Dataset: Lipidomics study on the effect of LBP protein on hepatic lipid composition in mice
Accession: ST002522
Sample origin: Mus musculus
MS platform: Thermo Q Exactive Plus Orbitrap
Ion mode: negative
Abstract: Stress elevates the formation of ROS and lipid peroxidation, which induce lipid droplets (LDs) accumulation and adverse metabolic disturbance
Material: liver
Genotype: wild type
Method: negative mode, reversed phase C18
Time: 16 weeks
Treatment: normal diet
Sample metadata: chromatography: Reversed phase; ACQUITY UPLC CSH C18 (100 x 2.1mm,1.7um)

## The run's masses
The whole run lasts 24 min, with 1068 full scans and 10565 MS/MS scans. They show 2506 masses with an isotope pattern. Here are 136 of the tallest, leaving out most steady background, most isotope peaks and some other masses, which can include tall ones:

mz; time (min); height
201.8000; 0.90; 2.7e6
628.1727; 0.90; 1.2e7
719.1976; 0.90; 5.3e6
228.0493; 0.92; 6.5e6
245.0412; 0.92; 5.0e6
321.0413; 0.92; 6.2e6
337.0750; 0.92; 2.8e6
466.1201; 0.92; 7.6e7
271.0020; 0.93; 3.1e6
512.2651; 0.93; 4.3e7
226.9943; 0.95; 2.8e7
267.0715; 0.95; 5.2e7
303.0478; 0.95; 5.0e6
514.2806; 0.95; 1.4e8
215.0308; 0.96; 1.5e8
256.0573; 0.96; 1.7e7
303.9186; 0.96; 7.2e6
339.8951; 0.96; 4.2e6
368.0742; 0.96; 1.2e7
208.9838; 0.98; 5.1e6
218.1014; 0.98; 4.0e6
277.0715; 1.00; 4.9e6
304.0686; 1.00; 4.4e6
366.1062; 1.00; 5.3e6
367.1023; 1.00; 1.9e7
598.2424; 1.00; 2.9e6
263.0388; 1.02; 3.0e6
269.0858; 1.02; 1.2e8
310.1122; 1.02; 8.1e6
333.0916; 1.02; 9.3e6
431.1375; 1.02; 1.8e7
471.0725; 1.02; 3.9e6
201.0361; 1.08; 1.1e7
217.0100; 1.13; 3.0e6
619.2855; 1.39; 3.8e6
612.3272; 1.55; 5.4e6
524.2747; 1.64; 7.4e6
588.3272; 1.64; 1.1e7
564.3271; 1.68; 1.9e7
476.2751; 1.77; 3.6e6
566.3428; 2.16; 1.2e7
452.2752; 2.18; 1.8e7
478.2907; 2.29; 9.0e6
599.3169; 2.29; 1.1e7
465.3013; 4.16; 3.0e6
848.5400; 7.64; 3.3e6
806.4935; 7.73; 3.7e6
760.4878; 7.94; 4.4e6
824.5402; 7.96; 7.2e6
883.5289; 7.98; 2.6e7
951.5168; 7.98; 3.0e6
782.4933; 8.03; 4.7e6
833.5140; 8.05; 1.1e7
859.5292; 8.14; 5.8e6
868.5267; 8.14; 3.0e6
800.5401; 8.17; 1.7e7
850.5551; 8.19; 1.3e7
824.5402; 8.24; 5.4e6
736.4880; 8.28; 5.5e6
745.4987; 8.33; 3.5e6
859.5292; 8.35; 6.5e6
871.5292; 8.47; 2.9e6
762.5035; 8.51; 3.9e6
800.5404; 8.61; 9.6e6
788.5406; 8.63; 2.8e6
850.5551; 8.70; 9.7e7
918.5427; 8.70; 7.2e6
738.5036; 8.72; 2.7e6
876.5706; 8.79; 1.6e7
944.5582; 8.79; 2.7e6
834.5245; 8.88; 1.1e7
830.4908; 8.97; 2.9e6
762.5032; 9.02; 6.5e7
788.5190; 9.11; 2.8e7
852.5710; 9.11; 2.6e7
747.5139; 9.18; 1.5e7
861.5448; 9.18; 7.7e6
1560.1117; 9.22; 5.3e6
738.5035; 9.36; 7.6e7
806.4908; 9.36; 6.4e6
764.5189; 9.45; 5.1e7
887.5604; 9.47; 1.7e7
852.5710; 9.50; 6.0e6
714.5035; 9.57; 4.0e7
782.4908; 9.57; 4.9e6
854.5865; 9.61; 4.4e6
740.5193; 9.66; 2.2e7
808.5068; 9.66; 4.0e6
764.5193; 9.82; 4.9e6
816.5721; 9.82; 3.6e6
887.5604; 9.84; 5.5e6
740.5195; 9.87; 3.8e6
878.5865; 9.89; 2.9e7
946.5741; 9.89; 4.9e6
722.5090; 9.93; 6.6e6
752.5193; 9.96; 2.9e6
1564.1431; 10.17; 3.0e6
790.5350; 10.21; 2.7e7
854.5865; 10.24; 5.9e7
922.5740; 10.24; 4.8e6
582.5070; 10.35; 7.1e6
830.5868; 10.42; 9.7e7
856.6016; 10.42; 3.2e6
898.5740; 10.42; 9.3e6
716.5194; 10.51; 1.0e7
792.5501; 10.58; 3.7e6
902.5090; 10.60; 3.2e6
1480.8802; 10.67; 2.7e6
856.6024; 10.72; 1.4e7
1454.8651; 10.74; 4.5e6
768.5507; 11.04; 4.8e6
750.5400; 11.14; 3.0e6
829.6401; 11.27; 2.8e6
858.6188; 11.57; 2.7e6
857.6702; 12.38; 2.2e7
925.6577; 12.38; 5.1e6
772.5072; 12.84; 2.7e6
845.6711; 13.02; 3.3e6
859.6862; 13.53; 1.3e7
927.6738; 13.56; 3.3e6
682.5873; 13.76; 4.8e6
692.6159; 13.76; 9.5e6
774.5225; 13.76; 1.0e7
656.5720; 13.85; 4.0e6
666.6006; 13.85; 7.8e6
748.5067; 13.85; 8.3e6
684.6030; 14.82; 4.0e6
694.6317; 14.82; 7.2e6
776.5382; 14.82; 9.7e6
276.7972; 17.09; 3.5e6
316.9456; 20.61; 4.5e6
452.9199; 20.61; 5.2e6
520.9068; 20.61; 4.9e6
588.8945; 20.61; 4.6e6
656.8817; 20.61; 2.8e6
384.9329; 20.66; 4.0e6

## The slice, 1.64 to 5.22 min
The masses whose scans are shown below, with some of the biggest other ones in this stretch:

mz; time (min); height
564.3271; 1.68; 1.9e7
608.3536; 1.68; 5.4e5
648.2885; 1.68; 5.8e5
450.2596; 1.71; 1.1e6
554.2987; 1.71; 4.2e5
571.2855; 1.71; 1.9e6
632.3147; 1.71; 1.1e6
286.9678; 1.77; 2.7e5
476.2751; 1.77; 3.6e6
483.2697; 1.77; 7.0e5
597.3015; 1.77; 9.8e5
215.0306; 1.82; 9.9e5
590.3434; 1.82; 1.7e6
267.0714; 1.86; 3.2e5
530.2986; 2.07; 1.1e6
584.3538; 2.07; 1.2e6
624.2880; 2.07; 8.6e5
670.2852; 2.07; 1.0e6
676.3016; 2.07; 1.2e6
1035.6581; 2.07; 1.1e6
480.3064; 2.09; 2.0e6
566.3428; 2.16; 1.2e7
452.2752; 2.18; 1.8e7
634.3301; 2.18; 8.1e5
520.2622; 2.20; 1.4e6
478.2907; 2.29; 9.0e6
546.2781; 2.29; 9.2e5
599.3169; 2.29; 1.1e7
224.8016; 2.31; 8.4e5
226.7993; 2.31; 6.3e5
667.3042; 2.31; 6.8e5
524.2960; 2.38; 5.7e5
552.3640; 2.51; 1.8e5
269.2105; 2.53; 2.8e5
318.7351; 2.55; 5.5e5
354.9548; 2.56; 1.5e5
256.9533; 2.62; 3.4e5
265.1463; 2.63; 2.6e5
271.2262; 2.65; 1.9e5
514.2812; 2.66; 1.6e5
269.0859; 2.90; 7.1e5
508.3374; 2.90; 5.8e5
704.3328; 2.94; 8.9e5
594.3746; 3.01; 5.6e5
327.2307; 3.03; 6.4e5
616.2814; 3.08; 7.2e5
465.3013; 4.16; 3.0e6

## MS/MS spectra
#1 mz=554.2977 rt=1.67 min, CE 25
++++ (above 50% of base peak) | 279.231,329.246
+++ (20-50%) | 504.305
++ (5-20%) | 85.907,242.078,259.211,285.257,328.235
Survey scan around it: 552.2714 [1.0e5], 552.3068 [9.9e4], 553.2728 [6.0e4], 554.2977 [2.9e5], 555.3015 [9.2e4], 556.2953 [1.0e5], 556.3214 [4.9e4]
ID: Tentatively the lipid LPC 18:2 (C26H50NO7P, [M+Cl]-). Estimated probability 0.66.
Fragment ions: 279.231: C18H31O2-; 285.257: C21H33-

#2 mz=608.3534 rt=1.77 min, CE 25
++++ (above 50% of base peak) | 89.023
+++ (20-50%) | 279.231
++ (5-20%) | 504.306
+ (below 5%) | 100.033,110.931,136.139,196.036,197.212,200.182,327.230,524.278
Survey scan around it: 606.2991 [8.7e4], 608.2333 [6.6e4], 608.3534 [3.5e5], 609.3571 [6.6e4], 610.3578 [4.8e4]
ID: Best ion formula, uncertain: C29H55NO10P-. Another ion of the same compound would help confirm this. Much of the strong signal is not assigned to this ion.

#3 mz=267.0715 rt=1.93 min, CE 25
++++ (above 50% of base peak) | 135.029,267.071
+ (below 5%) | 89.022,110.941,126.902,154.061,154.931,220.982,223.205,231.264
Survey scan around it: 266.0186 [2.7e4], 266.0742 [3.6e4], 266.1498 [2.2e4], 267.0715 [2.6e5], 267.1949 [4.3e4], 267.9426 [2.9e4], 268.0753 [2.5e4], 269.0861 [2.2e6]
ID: Best ion formula, uncertain: C10H11N4O5-. Estimated probability 0.84.

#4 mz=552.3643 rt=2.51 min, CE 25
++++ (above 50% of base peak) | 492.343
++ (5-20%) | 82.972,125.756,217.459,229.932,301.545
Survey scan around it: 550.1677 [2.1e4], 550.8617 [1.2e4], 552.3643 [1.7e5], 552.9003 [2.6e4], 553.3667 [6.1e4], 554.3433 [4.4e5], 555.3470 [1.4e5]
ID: The ion is C27H55NO8P-. Estimated probability 0.96.
Fragment ions: 492.343: C25H51NO6P- loss of C2H4O2

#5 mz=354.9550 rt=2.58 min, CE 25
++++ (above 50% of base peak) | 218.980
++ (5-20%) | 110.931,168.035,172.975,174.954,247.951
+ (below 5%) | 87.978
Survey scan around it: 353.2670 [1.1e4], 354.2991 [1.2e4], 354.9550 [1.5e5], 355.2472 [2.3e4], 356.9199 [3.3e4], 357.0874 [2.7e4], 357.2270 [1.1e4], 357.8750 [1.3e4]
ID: Likely inorganic or metal-containing ion. Estimated probability 0.80.

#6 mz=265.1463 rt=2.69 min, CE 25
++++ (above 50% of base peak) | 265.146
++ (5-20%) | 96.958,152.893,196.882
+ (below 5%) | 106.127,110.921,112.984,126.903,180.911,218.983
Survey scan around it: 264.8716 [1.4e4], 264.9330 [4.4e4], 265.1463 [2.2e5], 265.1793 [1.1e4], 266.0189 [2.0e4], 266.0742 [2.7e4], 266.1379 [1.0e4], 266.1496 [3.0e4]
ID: Likely inorganic or metal-containing ion. Estimated probability 0.80.

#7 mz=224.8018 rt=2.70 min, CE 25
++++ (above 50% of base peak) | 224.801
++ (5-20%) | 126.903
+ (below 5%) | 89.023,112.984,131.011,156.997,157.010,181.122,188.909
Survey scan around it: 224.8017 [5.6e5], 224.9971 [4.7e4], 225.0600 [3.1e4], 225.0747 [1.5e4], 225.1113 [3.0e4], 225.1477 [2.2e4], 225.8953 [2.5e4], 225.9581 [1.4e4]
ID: Likely inorganic or metal-containing ion. This scan alone may not settle the call. Estimated probability 0.78.

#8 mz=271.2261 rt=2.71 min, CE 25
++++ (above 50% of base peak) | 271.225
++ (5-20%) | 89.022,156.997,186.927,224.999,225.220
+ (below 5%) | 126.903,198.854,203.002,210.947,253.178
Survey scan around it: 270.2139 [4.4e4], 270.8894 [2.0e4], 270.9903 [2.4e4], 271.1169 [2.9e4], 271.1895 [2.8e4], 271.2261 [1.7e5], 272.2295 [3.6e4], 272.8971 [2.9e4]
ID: The ion is C16H31O3-. This scan alone may not settle the call.

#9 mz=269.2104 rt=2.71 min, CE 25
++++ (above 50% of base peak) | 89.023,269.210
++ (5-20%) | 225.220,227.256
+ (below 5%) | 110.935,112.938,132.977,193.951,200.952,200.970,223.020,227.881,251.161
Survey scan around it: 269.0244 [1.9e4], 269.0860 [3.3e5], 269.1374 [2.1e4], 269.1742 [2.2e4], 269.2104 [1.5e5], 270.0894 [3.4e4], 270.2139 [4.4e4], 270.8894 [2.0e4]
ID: Best ion formula, uncertain: C16H29O3-. This scan alone may not settle the call. The spectrum may be mixed.

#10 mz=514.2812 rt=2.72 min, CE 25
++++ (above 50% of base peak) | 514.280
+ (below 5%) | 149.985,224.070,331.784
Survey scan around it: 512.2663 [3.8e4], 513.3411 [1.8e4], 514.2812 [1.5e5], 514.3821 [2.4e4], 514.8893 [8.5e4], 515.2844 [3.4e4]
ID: Best ion formula, uncertain: C26H44NO7S-. Estimated probability 0.89.
Fragment ions: 149.985: C3H4NO4S-; 224.070: C14H10NO2-; 514.280: precursor

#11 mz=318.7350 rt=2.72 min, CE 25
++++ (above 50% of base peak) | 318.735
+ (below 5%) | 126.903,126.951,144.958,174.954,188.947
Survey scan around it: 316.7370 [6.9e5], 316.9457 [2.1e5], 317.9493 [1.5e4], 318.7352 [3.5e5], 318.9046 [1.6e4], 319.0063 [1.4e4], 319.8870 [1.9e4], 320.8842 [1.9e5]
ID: Likely inorganic or metal-containing ion. Estimated probability 0.80.

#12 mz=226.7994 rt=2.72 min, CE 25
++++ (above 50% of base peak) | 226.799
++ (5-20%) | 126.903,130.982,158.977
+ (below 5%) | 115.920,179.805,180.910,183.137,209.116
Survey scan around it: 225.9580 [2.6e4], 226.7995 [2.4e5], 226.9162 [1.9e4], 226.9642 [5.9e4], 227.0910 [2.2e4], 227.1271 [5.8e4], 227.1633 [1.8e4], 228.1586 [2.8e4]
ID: Likely inorganic or metal-containing ion. Estimated probability 0.80.

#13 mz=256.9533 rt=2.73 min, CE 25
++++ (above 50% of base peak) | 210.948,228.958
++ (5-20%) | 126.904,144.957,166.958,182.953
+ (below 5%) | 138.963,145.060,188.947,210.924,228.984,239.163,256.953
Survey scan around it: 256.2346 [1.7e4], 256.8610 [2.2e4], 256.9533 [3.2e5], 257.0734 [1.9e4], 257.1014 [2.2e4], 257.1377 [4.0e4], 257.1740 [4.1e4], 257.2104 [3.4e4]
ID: Likely inorganic or metal-containing ion. Estimated probability 0.80.

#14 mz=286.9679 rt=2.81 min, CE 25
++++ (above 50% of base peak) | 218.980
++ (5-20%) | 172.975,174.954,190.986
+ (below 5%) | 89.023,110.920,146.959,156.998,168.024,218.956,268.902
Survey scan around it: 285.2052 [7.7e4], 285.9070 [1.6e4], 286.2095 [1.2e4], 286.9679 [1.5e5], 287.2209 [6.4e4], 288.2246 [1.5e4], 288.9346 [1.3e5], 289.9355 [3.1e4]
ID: Likely inorganic or metal-containing ion. Estimated probability 0.80.

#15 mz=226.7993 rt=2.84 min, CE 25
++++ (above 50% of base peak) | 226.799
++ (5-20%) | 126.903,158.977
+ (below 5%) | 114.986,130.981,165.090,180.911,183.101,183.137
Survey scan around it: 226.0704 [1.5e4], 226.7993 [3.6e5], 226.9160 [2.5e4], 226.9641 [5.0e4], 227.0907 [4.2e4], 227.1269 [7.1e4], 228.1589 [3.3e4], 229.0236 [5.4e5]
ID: Likely inorganic or metal-containing ion. Estimated probability 0.80.

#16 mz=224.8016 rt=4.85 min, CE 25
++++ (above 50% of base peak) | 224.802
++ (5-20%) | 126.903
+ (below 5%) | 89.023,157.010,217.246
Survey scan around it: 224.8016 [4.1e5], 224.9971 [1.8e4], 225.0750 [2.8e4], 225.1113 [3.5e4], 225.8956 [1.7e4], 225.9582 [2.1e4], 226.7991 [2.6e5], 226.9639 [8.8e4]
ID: Likely inorganic or metal-containing ion. This scan alone may not settle the call. Estimated probability 0.78.

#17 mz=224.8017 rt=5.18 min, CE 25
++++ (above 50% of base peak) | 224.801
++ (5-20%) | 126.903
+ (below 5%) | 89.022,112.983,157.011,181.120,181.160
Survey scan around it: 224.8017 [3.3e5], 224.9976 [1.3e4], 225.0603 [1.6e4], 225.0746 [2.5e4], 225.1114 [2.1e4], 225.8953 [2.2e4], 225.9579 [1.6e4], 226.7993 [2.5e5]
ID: Likely inorganic or metal-containing ion. This scan alone may not settle the call. Estimated probability 0.78.

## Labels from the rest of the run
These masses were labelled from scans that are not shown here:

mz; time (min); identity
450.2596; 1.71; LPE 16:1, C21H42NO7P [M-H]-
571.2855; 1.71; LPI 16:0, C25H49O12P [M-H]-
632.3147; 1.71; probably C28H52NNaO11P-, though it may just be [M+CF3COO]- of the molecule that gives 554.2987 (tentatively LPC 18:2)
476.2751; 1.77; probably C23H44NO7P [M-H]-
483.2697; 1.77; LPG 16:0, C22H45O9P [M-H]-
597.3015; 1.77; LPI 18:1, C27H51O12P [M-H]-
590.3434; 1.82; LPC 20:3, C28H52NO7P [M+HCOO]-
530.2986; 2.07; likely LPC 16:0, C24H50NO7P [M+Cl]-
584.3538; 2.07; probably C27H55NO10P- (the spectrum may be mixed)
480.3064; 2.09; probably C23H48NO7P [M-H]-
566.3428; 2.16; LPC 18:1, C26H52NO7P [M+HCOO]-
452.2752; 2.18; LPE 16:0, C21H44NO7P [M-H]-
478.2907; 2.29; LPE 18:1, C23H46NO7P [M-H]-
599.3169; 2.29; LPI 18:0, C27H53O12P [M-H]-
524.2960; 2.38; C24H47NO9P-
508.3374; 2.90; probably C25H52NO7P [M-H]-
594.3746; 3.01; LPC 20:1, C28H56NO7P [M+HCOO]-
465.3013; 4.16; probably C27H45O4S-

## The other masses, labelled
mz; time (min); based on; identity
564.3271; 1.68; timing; probably [M+HCOO]- of the molecule that gives 554.2987 (tentatively LPC 18:2)
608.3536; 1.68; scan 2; tentatively C29H55NO10P- (the spectrum may be mixed)
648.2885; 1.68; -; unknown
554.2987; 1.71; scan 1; tentatively LPC 18:2, C26H50NO7P [M+Cl]-
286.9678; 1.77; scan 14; probably an inorganic or metal-containing ion
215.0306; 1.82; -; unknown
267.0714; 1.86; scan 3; tentatively C10H11N4O5-
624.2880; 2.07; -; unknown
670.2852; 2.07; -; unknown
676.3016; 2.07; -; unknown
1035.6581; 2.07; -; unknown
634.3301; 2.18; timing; probably [M+HCOO+HCOONa]- of the molecule that gives 566.3428 (LPC 18:1)
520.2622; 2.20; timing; probably [M-H+HCOONa]- of the molecule that gives 452.2752 (LPE 16:0)
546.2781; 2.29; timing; probably [M-H+HCOONa]- of the molecule that gives 478.2907 (LPE 18:1)
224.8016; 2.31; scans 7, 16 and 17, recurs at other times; probably an inorganic or metal-containing ion (perhaps background, or a peak's tail)
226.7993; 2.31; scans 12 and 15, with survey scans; probably an isotope peak of 224.8016
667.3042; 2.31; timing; probably [M-H+HCOONa]- of the molecule that gives 599.3169 (LPI 18:0)
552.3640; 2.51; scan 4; C27H55NO8P-
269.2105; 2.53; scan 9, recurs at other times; tentatively C16H29O3- (the spectrum may be mixed) (perhaps background, or a peak's tail)
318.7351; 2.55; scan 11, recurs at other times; probably an inorganic or metal-containing ion (perhaps background, or a peak's tail)
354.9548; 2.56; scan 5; probably an inorganic or metal-containing ion
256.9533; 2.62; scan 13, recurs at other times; probably an inorganic or metal-containing ion (perhaps background, or a peak's tail)
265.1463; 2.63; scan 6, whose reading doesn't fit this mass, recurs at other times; unknown (perhaps background, or a peak's tail)
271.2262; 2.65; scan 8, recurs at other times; probably C16H31O3- (perhaps background, or a peak's tail)
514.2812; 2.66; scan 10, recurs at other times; tentatively C26H44NO7S- (perhaps background, or a peak's tail)
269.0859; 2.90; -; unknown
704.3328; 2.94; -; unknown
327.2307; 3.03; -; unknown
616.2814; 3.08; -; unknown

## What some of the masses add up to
- At 1.71 min, 2 masses probably come from one molecule, tentatively LPC 18:2 (C26H50NO7P): 554.2987 [M+Cl]- and 564.3271 [M+HCOO]-.
- At 2.16 min, 2 masses probably come from one molecule, LPC 18:1 (C26H52NO7P): 566.3428 [M+HCOO]- and 634.3301 [M+HCOO+HCOONa]-.
- At 2.18 min, 2 masses probably come from one molecule, LPE 16:0 (C21H44NO7P): 452.2752 [M-H]- and 520.2622 [M-H+HCOONa]-.
- At 2.29 min, 2 masses probably come from one molecule, LPI 18:0 (C27H53O12P): 599.3169 [M-H]- and 667.3042 [M-H+HCOONa]-.
- At 2.29 min, 2 masses probably come from one molecule, LPE 18:1 (C23H46NO7P): 478.2907 [M-H]- and 546.2781 [M-H+HCOONa]-.